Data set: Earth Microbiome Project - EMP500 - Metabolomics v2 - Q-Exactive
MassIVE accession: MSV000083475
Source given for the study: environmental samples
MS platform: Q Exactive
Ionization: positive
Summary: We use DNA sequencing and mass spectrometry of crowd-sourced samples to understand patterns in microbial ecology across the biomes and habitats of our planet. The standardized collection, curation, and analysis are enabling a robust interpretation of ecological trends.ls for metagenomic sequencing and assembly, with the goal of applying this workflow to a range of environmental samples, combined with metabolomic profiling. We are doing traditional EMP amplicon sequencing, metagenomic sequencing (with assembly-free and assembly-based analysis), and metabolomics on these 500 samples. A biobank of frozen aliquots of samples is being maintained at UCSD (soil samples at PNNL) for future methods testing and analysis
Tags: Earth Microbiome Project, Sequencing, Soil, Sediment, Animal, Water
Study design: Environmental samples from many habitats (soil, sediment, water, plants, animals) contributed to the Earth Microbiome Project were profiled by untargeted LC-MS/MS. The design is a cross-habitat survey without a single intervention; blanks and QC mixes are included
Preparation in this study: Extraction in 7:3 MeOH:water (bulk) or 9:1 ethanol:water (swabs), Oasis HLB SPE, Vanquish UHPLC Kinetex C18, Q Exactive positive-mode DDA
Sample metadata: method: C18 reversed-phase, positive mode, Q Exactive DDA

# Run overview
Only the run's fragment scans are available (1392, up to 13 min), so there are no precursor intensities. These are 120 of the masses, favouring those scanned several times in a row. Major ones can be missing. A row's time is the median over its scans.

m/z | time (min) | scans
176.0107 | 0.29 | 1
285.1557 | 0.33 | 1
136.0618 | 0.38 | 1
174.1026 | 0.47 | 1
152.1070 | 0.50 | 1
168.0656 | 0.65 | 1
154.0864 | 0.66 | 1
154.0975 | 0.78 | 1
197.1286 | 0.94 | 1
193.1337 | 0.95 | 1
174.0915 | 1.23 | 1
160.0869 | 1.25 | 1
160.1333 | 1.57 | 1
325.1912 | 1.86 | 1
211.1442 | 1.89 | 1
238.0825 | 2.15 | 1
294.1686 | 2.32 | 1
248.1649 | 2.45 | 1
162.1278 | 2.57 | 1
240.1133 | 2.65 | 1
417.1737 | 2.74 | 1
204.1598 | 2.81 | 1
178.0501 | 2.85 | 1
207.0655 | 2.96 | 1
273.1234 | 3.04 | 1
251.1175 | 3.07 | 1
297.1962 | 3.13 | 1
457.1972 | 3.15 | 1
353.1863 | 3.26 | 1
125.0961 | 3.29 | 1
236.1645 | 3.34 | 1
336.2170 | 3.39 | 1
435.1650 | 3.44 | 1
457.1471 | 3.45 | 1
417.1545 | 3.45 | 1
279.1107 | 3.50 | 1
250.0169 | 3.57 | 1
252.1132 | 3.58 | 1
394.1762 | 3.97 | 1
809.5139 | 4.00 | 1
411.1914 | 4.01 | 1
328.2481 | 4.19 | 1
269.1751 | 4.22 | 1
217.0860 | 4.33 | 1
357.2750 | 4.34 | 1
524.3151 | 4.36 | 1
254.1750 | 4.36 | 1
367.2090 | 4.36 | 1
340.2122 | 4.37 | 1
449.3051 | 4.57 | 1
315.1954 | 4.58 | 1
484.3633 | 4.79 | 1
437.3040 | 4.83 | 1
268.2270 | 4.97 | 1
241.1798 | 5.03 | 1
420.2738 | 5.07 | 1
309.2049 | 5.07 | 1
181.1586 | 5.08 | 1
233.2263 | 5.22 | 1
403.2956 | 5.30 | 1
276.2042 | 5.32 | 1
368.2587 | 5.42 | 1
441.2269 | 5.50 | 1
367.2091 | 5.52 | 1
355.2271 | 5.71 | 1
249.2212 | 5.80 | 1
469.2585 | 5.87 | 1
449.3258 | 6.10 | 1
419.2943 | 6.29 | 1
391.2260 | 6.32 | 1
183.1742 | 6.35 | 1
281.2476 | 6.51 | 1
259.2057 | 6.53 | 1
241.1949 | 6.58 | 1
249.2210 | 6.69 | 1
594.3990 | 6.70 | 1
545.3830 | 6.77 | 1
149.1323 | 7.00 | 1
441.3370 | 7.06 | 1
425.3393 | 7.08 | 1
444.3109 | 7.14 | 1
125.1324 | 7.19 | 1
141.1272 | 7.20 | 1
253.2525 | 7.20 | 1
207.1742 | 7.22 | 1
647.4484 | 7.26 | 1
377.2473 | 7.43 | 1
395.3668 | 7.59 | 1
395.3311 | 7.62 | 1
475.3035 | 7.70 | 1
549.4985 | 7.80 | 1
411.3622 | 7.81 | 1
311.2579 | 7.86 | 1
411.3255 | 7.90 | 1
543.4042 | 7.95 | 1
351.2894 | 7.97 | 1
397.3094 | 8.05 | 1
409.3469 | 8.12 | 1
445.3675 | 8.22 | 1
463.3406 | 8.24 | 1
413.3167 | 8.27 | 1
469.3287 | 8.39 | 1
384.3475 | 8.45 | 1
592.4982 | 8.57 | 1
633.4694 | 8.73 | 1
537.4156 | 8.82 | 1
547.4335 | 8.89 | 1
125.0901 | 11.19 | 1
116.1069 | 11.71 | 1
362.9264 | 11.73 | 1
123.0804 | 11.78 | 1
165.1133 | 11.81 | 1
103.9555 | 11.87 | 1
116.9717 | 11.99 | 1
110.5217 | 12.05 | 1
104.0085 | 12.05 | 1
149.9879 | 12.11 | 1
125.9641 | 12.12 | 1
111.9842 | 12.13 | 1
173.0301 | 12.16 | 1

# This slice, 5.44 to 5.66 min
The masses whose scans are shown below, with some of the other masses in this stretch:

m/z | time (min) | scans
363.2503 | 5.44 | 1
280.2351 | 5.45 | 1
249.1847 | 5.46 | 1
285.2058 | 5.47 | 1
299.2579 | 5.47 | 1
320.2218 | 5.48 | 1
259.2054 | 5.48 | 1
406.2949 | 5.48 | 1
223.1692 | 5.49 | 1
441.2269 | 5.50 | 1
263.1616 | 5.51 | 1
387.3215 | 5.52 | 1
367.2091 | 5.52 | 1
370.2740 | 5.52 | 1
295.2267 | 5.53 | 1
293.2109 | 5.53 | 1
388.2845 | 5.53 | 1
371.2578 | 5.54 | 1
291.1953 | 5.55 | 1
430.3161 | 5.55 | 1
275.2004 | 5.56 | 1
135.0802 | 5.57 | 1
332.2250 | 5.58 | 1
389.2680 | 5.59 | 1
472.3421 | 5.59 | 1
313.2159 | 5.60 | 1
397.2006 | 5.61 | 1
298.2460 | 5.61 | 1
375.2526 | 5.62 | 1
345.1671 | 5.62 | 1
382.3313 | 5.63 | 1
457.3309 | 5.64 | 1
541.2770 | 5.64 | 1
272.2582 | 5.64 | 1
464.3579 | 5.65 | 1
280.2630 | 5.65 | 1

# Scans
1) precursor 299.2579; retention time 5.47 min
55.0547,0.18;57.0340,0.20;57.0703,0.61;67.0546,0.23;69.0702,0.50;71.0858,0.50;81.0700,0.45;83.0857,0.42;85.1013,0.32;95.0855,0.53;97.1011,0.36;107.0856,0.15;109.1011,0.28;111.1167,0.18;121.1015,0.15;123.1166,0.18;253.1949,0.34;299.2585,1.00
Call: Composition C18H35O3+; not identified further. Estimated probability 1.00.
Assigned peaks:
- m/z 299.2585 C18H35O3+ precursor
- m/z 123.1166 C9H15+
- m/z 111.1167 C8H15+
- m/z 109.1011 C8H13+
- m/z 107.0856 C8H11+
- m/z 97.1011 C7H13+
- m/z 95.0855 C7H11+
- m/z 85.1013 C6H13+
- m/z 83.0857 C6H11+
- m/z 81.0700 C6H9+
- m/z 71.0858 C5H11+
- m/z 69.0702 C5H9+
- m/z 67.0546 C5H7+
- m/z 57.0703 C4H9+
- m/z 57.0340 C3H5O+
- m/z 55.0547 C4H7+

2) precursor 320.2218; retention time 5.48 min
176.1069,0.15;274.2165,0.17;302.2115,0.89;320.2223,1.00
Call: C19H30NO3+; most likely C19H29NO3 as [M+H]+. No structure assigned. Estimated probability 0.81.
Assigned peaks:
- m/z 320.2223 C19H30NO3+ precursor
- m/z 302.2115 C19H28NO2+
- m/z 274.2165 C18H28NO+
- m/z 176.1069 C11H14NO+

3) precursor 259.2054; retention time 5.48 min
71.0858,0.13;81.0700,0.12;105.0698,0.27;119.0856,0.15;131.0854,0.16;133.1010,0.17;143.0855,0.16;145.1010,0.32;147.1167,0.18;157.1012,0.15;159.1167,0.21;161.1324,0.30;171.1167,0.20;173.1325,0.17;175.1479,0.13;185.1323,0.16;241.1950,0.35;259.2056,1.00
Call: Composition C18H27O+; not identified further. Estimated probability 1.00.
Assigned peaks:
- m/z 259.2056 C18H27O+ precursor
- m/z 241.1950 C18H25+
- m/z 185.1323 C14H17+
- m/z 175.1479 C13H19+
- m/z 173.1325 C13H17+
- m/z 171.1167 C13H15+
- m/z 161.1324 C12H17+
- m/z 159.1167 C12H15+
- m/z 157.1012 C12H13+
- m/z 147.1167 C11H15+
- m/z 145.1010 C11H13+
- m/z 143.0855 C11H11+
- m/z 133.1010 C10H13+
- m/z 131.0854 C10H11+
- m/z 119.0856 C9H11+
- m/z 105.0698 C8H9+
- m/z 81.0700 C6H9+
- m/z 71.0858 C5H11+

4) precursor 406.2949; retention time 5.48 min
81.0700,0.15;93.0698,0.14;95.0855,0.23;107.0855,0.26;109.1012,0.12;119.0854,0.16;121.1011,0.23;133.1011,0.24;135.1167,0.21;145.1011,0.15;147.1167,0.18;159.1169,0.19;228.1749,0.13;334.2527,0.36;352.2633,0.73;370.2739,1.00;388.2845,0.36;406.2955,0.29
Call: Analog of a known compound (CC(CCC(=O)O)C1CCC2C3C(=O)C(O)C4CC(O)CCC4(C)C3CCC12C); mass difference -0.9840, +HN -O. So [M+H]+ of C24H39NO4. Most simply O replaced by NH (such as acid to amide), position undetermined. Treat the relationship as a lead only.
Assigned peaks:
- m/z 406.2955 C24H40NO4+ precursor
- m/z 388.2845 C24H38NO3+
- m/z 370.2739 C24H36NO2+
- m/z 352.2633 C24H34NO+
- m/z 334.2527 C24H32N+
- m/z 228.1749 C16H22N+
- m/z 159.1169 C12H15+
- m/z 147.1167 C11H15+
- m/z 145.1011 C11H13+
- m/z 135.1167 C10H15+
- m/z 133.1011 C10H13+
- m/z 119.0854 C9H11+
- m/z 109.1012 C8H13+
- m/z 107.0855 C8H11+
- m/z 95.0855 C7H11+
- m/z 93.0698 C7H9+
- m/z 81.0700 C6H9+

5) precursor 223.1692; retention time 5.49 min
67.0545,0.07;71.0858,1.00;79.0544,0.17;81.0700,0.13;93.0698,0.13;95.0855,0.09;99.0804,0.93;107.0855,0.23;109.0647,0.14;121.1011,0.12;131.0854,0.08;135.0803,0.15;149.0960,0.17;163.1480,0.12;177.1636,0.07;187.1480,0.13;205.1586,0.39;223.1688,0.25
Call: Composition C14H23O2+; not identified further. Estimated probability 0.99.
Assigned peaks:
- m/z 223.1688 C14H23O2+ precursor
- m/z 205.1586 C14H21O+
- m/z 187.1480 C14H19+
- m/z 177.1636 C13H21+
- m/z 163.1480 C12H19+
- m/z 149.0960 C10H13O+
- m/z 135.0803 C9H11O+
- m/z 109.0647 C7H9O+
- m/z 107.0855 C8H11+
- m/z 99.0804 C6H11O+
- m/z 95.0855 C7H11+
- m/z 93.0698 C7H9+
- m/z 81.0700 C6H9+
- m/z 79.0544 C6H7+
- m/z 71.0858 C5H11+
- m/z 67.0545 C5H7+

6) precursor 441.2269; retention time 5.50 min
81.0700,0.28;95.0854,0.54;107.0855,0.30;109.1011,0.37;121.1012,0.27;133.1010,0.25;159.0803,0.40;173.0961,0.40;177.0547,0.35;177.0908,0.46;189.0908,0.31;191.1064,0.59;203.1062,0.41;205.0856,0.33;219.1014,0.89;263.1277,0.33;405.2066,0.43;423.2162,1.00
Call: Ion formula probably C26H33O6+. Estimated probability 0.84.
Assigned peaks:
- m/z 423.2162 C26H31O5+
- m/z 405.2066 C26H29O4+
- m/z 263.1277 C15H19O4+
- m/z 219.1014 C13H15O3+
- m/z 205.0856 C12H13O3+
- m/z 203.1062 C13H15O2+
- m/z 191.1064 C12H15O2+
- m/z 189.0908 C12H13O2+
- m/z 177.0908 C11H13O2+
- m/z 177.0547 C10H9O3+
- m/z 173.0961 C12H13O+
- m/z 159.0803 C11H11O+
- m/z 133.1010 C10H13+
- m/z 109.1011 C8H13+
- m/z 107.0855 C8H11+
- m/z 95.0854 C7H11+
- m/z 81.0700 C6H9+

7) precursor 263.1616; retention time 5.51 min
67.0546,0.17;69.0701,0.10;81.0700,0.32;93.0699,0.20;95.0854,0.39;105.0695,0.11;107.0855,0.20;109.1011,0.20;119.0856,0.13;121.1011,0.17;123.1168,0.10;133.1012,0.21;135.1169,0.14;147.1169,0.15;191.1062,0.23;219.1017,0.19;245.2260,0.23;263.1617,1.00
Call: Ion formula probably C14H24NaO3+. Estimated probability 0.72.
Assigned peaks:
- m/z 263.1617 C14H24NaO3+ precursor
- m/z 147.1169 C11H15+
- m/z 135.1169 C10H15+
- m/z 133.1012 C10H13+
- m/z 123.1168 C9H15+
- m/z 119.0856 C9H11+
- m/z 109.1011 C8H13+
- m/z 107.0855 C8H11+
- m/z 105.0695 C8H9+
- m/z 95.0854 C7H11+
- m/z 93.0699 C7H9+
- m/z 81.0700 C6H9+
- m/z 69.0701 C5H9+
- m/z 67.0546 C5H7+

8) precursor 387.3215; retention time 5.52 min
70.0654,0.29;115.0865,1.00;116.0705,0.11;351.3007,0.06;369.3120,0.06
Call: C21H42N2O4, [M+H]+: 3-hydroxyhexadecanoyl ornithine or an isomer (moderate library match). CCCCCCCCCCCCCC(O)CC(=O)NC(CCCN)C(=O)O Could also be (3-hydroxypentadecanoyl)lysine.
Assigned peaks:
- m/z 369.3120 C21H41N2O3+
- m/z 351.3007 C21H39N2O2+
- m/z 116.0705 C5H10NO2+
- m/z 115.0865 C5H11N2O+
- m/z 70.0654 C4H8N+

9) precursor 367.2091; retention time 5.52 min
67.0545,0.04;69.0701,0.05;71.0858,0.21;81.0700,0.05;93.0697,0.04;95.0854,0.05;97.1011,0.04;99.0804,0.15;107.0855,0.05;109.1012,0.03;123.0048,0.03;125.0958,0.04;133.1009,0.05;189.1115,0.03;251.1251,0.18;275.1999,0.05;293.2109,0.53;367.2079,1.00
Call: C18H32NaO6+; most likely C18H32O6 as [M+Na]+. No structure assigned. Estimated probability 0.73.
Assigned peaks:
- m/z 367.2079 C18H32NaO6+ precursor
- m/z 293.2109 C18H29O3+
- m/z 275.1999 C18H27O2+
- m/z 251.1251 C12H20NaO4+
- m/z 189.1115 C9H17O4+
- m/z 133.1009 C10H13+
- m/z 125.0958 C8H13O+
- m/z 123.0048 C4H4NaO3+
- m/z 109.1012 C8H13+
- m/z 107.0855 C8H11+
- m/z 99.0804 C6H11O+
- m/z 97.1011 C7H13+
- m/z 95.0854 C7H11+
- m/z 93.0697 C7H9+
- m/z 81.0700 C6H9+
- m/z 71.0858 C5H11+
- m/z 69.0701 C5H9+
- m/z 67.0545 C5H7+

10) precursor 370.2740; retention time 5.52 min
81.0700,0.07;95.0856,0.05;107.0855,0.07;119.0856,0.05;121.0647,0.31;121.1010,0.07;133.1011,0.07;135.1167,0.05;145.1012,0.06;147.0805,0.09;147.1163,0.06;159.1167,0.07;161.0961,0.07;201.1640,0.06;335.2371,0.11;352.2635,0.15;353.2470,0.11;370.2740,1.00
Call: Comes out with scan 4, and the two masses fit one molecule, C24H39NO4, as [M+H]+ there and [M+H-2H2O]+ here. That would make the ion C24H36NO2+.
Assigned peaks:
- m/z 370.2740 C24H36NO2+ precursor
- m/z 353.2470 C24H33O2+
- m/z 352.2635 C24H34NO+
- m/z 335.2371 C24H31O+
- m/z 201.1640 C15H21+
- m/z 161.0961 C11H13O+
- m/z 159.1167 C12H15+
- m/z 147.1163 C11H15+
- m/z 147.0805 C10H11O+
- m/z 145.1012 C11H13+
- m/z 135.1167 C10H15+
- m/z 133.1011 C10H13+
- m/z 121.0647 C8H9O+
- m/z 119.0856 C9H11+
- m/z 107.0855 C8H11+
- m/z 95.0856 C7H11+
- m/z 81.0700 C6H9+

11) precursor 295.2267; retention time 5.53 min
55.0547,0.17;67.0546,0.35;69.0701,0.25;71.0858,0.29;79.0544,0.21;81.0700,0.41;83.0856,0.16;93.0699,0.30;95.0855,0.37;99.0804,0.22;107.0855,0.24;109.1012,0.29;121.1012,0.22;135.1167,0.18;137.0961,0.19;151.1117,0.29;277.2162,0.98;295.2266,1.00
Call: Composition C18H31O3+; not identified further. Estimated probability 1.00.
Assigned peaks:
- m/z 295.2266 C18H31O3+ precursor
- m/z 277.2162 C18H29O2+
- m/z 151.1117 C10H15O+
- m/z 137.0961 C9H13O+
- m/z 135.1167 C10H15+
- m/z 109.1012 C8H13+
- m/z 107.0855 C8H11+
- m/z 99.0804 C6H11O+
- m/z 95.0855 C7H11+
- m/z 93.0699 C7H9+
- m/z 83.0856 C6H11+
- m/z 81.0700 C6H9+
- m/z 79.0544 C6H7+
- m/z 71.0858 C5H11+
- m/z 69.0701 C5H9+
- m/z 67.0546 C5H7+
- m/z 55.0547 C4H7+

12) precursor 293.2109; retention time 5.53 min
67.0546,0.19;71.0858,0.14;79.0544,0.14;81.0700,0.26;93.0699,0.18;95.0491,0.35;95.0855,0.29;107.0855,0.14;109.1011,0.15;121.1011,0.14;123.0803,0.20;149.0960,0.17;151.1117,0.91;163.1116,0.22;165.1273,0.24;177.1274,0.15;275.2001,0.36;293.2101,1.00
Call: Composition C18H29O3+; not identified further. Estimated probability 1.00.
Assigned peaks:
- m/z 293.2101 C18H29O3+ precursor
- m/z 275.2001 C18H27O2+
- m/z 177.1274 C12H17O+
- m/z 165.1273 C11H17O+
- m/z 163.1116 C11H15O+
- m/z 151.1117 C10H15O+
- m/z 149.0960 C10H13O+
- m/z 123.0803 C8H11O+
- m/z 109.1011 C8H13+
- m/z 107.0855 C8H11+
- m/z 95.0855 C7H11+
- m/z 95.0491 C6H7O+
- m/z 93.0699 C7H9+
- m/z 81.0700 C6H9+
- m/z 79.0544 C6H7+
- m/z 71.0858 C5H11+
- m/z 67.0546 C5H7+

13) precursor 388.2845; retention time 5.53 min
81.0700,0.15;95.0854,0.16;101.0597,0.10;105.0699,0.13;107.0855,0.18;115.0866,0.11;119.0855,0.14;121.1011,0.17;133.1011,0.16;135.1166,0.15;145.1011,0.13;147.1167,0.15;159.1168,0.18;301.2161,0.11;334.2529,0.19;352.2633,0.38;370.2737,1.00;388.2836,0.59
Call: Appears at about the same time as scan 4, and the two masses fit one molecule, C24H39NO4, as [M+H]+ there and [M+H-H2O]+ here. So this ion is probably C24H38NO3+.
Assigned peaks:
- m/z 388.2836 C24H38NO3+ precursor
- m/z 370.2737 C24H36NO2+
- m/z 352.2633 C24H34NO+
- m/z 334.2529 C24H32N+
- m/z 159.1168 C12H15+
- m/z 147.1167 C11H15+
- m/z 145.1011 C11H13+
- m/z 135.1166 C10H15+
- m/z 133.1011 C10H13+
- m/z 119.0855 C9H11+
- m/z 107.0855 C8H11+
- m/z 105.0699 C8H9+
- m/z 95.0854 C7H11+
- m/z 81.0700 C6H9+

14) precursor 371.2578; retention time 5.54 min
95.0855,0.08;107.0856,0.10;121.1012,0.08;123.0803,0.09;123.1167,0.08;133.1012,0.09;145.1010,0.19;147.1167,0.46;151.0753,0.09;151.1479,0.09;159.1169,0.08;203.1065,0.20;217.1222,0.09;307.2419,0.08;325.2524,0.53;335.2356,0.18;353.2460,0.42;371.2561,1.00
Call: Composition C24H35O3+; not identified further. Estimated probability 1.00.
Assigned peaks:
- m/z 371.2561 C24H35O3+ precursor
- m/z 325.2524 C23H33O+
- m/z 307.2419 C23H31+
- m/z 217.1222 C14H17O2+
- m/z 203.1065 C13H15O2+
- m/z 159.1169 C12H15+
- m/z 151.1479 C11H19+
- m/z 151.0753 C9H11O2+
- m/z 147.1167 C11H15+
- m/z 145.1010 C11H13+
- m/z 133.1012 C10H13+
- m/z 123.1167 C9H15+
- m/z 123.0803 C8H11O+
- m/z 107.0856 C8H11+
- m/z 95.0855 C7H11+

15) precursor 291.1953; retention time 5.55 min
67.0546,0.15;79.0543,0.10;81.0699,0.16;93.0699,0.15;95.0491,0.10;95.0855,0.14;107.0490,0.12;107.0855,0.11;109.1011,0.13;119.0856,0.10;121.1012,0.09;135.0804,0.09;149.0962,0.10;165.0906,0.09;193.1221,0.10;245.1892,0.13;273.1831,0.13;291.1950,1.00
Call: Level 3: related to FA 18:4, with +O -H2 (+13.9793 Da). Formula C18H26O3, [M+H]+. The link is tentative.
Assigned peaks:
- m/z 291.1950 C18H27O3+ precursor
- m/z 193.1221 C12H17O2+
- m/z 165.0906 C10H13O2+
- m/z 149.0962 C10H13O+
- m/z 135.0804 C9H11O+
- m/z 119.0856 C9H11+
- m/z 109.1011 C8H13+
- m/z 107.0855 C8H11+
- m/z 107.0490 C7H7O+
- m/z 95.0855 C7H11+
- m/z 95.0491 C6H7O+
- m/z 93.0699 C7H9+
- m/z 81.0699 C6H9+
- m/z 79.0543 C6H7+
- m/z 67.0546 C5H7+

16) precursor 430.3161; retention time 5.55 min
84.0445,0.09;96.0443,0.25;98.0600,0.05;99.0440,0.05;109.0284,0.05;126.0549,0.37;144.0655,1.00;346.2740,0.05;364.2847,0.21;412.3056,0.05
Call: Composition C23H44NO6+; not identified further. Estimated probability 1.00.
Assigned peaks:
- m/z 412.3056 C23H42NO5+
- m/z 364.2847 C22H38NO3+
- m/z 346.2740 C22H36NO2+
- m/z 144.0655 C6H10NO3+
- m/z 126.0549 C6H8NO2+
- m/z 109.0284 C6H5O2+
- m/z 99.0440 C5H7O2+
- m/z 98.0600 C5H8NO+
- m/z 96.0443 C5H6NO+
- m/z 84.0445 C4H6NO+

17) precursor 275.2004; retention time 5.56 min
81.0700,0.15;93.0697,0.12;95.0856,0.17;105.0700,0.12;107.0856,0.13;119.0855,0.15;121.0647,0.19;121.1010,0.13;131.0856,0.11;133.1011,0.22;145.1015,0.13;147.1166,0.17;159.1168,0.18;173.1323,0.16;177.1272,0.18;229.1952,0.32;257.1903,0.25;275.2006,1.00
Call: Composition C18H27O2+; not identified further. Estimated probability 1.00.
Assigned peaks:
- m/z 275.2006 C18H27O2+ precursor
- m/z 257.1903 C18H25O+
- m/z 229.1952 C17H25+
- m/z 177.1272 C12H17O+
- m/z 173.1323 C13H17+
- m/z 159.1168 C12H15+
- m/z 147.1166 C11H15+
- m/z 145.1015 C11H13+
- m/z 133.1011 C10H13+
- m/z 131.0856 C10H11+
- m/z 121.0647 C8H9O+
- m/z 119.0855 C9H11+
- m/z 107.0856 C8H11+
- m/z 105.0700 C8H9+
- m/z 95.0856 C7H11+
- m/z 93.0697 C7H9+
- m/z 81.0700 C6H9+

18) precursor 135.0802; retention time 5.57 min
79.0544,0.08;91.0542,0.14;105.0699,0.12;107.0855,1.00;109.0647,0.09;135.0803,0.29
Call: Composition C9H11O+; not identified further. Estimated probability 1.00.
Assigned peaks:
- m/z 135.0803 C9H11O+ precursor
- m/z 109.0647 C7H9O+
- m/z 107.0855 C8H11+
- m/z 105.0699 C8H9+
- m/z 91.0542 C7H7+
- m/z 79.0544 C6H7+

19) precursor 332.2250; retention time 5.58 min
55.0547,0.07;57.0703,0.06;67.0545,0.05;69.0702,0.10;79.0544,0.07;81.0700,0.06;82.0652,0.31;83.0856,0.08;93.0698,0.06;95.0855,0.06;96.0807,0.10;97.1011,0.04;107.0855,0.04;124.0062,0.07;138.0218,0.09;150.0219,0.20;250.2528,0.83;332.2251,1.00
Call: Composition C17H34NO3S+; not identified further. Estimated probability 0.96.
Assigned peaks:
- m/z 332.2251 C17H34NO3S+ precursor
- m/z 250.2528 C17H32N+
- m/z 150.0219 C4H8NO3S+
- m/z 138.0218 C3H8NO3S+
- m/z 124.0062 C2H6NO3S+
- m/z 107.0855 C8H11+
- m/z 97.1011 C7H13+
- m/z 96.0807 C6H10N+
- m/z 95.0855 C7H11+
- m/z 93.0698 C7H9+
- m/z 83.0856 C6H11+
- m/z 82.0652 C5H8N+
- m/z 81.0700 C6H9+
- m/z 79.0544 C6H7+
- m/z 69.0702 C5H9+
- m/z 67.0545 C5H7+
- m/z 57.0703 C4H9+
- m/z 55.0547 C4H7+

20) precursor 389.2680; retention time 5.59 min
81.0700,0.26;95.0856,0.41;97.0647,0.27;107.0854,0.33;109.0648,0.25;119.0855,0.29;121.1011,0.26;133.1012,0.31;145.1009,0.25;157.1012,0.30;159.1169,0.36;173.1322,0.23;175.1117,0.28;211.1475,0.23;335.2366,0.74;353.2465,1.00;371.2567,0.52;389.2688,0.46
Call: Composition C24H37O4+; not identified further. Estimated probability 1.00.
Assigned peaks:
- m/z 389.2688 C24H37O4+ precursor
- m/z 353.2465 C24H33O2+
- m/z 335.2366 C24H31O+
- m/z 211.1475 C16H19+
- m/z 175.1117 C12H15O+
- m/z 173.1322 C13H17+
- m/z 159.1169 C12H15+
- m/z 157.1012 C12H13+
- m/z 145.1009 C11H13+
- m/z 133.1012 C10H13+
- m/z 119.0855 C9H11+
- m/z 109.0648 C7H9O+
- m/z 107.0854 C8H11+
- m/z 97.0647 C6H9O+
- m/z 95.0856 C7H11+
- m/z 81.0700 C6H9+

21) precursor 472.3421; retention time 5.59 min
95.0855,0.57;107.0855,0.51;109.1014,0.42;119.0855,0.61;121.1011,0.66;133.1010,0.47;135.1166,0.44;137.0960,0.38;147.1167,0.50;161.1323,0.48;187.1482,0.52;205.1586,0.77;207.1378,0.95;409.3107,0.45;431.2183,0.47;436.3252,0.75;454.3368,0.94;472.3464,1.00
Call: By mass alone: 161.1323 C12H17+, 147.1167 C11H15+, 137.0960 C9H13O+, 135.1166 C10H15+, 133.1010 C10H13+, 119.0855 C9H11+, 109.1014 C8H13+, 107.0855 C8H11+, 95.0855 C7H11+.

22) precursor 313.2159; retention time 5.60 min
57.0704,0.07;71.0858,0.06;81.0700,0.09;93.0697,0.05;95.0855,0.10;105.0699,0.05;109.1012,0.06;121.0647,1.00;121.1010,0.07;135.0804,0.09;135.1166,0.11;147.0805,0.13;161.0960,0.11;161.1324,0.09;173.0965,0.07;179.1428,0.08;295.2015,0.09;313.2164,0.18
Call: C21H29O2+; most likely C21H28O2 as [M+H]+. No structure assigned. Estimated probability 0.88.
Chance of each structure for C21H28O2 [M+H]+:
- Delta(1)-progesterone, CC(=O)C1CCC2C3CCC4=CC(=O)C=CC4(C)C3CCC12C (48%)
- CCCC12CCC3C(CCC4=CC(=O)C=CC43C)C1CCC2=O (5%)
- 18-hydroxypregna-1,4,20-trien-3-one, C=CC1CCC2C3CCC4=CC(=O)C=CC4(C)C3CCC12CO (5%)
- not listed (42%)
Assigned peaks:
- m/z 313.2164 C21H29O2+ precursor
- m/z 179.1428 C12H19O+
- m/z 173.0965 C12H13O+
- m/z 161.1324 C12H17+
- m/z 161.0960 C11H13O+
- m/z 147.0805 C10H11O+
- m/z 135.1166 C10H15+
- m/z 135.0804 C9H11O+
- m/z 121.0647 C8H9O+
- m/z 109.1012 C8H13+
- m/z 105.0699 C8H9+
- m/z 95.0855 C7H11+
- m/z 93.0697 C7H9+
- m/z 81.0700 C6H9+
- m/z 71.0858 C5H11+
- m/z 57.0704 C4H9+

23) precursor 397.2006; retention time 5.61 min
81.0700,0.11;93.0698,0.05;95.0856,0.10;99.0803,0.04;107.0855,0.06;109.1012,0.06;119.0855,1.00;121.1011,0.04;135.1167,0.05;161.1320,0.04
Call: Composition C24H29O5+; not identified further. Estimated probability 0.94.
Assigned peaks:
- m/z 161.1320 C12H17+
- m/z 135.1167 C10H15+
- m/z 119.0855 C9H11+
- m/z 109.1012 C8H13+
- m/z 107.0855 C8H11+
- m/z 99.0803 C6H11O+
- m/z 95.0856 C7H11+
- m/z 93.0698 C7H9+
- m/z 81.0700 C6H9+

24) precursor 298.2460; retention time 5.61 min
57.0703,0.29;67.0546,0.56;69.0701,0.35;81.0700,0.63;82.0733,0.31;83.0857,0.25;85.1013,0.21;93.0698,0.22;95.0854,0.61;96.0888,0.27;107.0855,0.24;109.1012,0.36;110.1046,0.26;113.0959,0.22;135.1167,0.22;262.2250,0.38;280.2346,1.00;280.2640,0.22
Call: Composition C18H33O3+; not identified further. What was isolated is the M+1 isotope of that ion. Estimated probability 0.98.

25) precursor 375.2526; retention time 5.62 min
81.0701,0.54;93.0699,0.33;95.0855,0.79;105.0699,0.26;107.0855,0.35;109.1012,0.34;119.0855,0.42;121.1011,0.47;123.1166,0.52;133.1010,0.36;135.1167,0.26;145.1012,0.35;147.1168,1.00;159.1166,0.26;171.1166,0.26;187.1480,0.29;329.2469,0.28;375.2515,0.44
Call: C23H35O4+; most likely C23H34O4 as [M+H]+. No structure assigned. Estimated probability 0.70.
Assigned peaks:
- m/z 375.2515 C23H35O4+ precursor
- m/z 329.2469 C22H33O2+
- m/z 187.1480 C14H19+
- m/z 171.1166 C13H15+
- m/z 159.1166 C12H15+
- m/z 147.1168 C11H15+
- m/z 145.1012 C11H13+
- m/z 135.1167 C10H15+
- m/z 133.1010 C10H13+
- m/z 123.1166 C9H15+
- m/z 119.0855 C9H11+
- m/z 109.1012 C8H13+
- m/z 107.0855 C8H11+
- m/z 105.0699 C8H9+
- m/z 95.0855 C7H11+
- m/z 93.0699 C7H9+
- m/z 81.0701 C6H9+

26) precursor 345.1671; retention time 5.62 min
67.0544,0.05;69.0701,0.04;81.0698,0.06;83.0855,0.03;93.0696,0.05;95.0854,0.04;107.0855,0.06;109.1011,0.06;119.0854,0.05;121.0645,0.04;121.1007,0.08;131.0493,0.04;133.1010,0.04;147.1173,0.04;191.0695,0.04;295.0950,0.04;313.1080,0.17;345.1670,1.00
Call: Ion formula probably C18H26NaO5+. This scan alone may not settle the call. Estimated probability 0.80.
Assigned peaks:
- m/z 345.1670 C18H26NaO5+ precursor
- m/z 191.0695 C11H11O3+
- m/z 147.1173 C11H15+
- m/z 133.1010 C10H13+
- m/z 131.0493 C9H7O+
- m/z 121.0645 C8H9O+
- m/z 119.0854 C9H11+
- m/z 109.1011 C8H13+
- m/z 107.0855 C8H11+
- m/z 95.0854 C7H11+
- m/z 93.0696 C7H9+
- m/z 83.0855 C6H11+
- m/z 81.0698 C6H9+
- m/z 69.0701 C5H9+
- m/z 67.0544 C5H7+

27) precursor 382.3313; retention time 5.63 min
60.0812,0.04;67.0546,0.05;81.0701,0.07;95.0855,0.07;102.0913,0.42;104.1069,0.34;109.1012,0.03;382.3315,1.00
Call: Composition C23H44NO3+; not identified further. Estimated probability 1.00. Class: Fatty Acyls.
Assigned peaks:
- m/z 382.3315 C23H44NO3+ precursor
- m/z 109.1012 C8H13+
- m/z 104.1069 C5H14NO+
- m/z 102.0913 C5H12NO+
- m/z 95.0855 C7H11+
- m/z 81.0701 C6H9+
- m/z 67.0546 C5H7+
- m/z 60.0812 C3H10N+

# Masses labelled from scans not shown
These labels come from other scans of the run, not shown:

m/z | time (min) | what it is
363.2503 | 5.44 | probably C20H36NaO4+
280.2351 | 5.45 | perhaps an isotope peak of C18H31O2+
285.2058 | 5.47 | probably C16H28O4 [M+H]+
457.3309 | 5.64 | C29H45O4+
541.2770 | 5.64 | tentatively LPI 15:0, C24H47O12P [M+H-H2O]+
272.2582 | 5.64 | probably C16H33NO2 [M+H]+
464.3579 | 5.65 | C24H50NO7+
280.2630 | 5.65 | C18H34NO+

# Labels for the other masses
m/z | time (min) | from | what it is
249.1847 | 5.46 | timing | probably [M+H-2H2O]+ of the molecule that gives 285.2058 (C16H28O4)
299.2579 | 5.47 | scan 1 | C18H35O3+
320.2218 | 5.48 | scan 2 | probably C19H29NO3 [M+H]+
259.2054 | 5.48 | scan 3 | C18H27O+
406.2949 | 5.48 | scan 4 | probably C24H39NO4 [M+H]+
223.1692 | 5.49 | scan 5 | C14H23O2+
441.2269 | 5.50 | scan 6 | tentatively C26H33O6+
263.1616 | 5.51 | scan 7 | tentatively C14H24NaO3+
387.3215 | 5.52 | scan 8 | tentatively 3-hydroxyhexadecanoyl ornithine or an isomer, C21H42N2O4 [M+H]+
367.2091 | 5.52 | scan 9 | probably C18H32O6 [M+Na]+
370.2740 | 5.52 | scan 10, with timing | probably [M+H-2H2O]+ of the molecule that gives 406.2949 (C24H39NO4)
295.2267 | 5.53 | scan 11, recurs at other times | C18H31O3+ (perhaps background, or a peak's tail)
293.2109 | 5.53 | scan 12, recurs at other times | C18H29O3+ (perhaps background, or a peak's tail)
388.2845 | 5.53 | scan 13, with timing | probably [M+H-H2O]+ of the molecule that gives 406.2949 (C24H39NO4)
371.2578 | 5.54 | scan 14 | C24H35O3+
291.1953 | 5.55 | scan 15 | probably C18H26O3 [M+H]+
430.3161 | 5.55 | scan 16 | C23H44NO6+
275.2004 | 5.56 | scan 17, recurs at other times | C18H27O2+ (perhaps background, or a peak's tail)
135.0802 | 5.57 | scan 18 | C9H11O+
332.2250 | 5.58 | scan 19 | C17H34NO3S+
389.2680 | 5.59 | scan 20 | C24H37O4+
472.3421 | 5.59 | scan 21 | no label
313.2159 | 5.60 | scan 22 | probably C21H28O2 [M+H]+
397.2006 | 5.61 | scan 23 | C24H29O5+
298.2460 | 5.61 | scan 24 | perhaps an isotope peak of C18H33O3+
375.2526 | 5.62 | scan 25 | probably C23H34O4 [M+H]+
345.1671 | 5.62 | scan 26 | tentatively C18H26NaO5+
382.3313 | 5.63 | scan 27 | C23H44NO3+

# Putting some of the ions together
- At 5.47 min, 2 masses probably come from one molecule, C16H28O4: 285.2058 [M+H]+ and 249.1847 [M+H-2H2O]+.
- At 5.48 min, 3 masses probably come from one molecule, C24H39NO4: 406.2949 [M+H]+, 388.2845 [M+H-H2O]+ and 370.2740 [M+H-2H2O]+.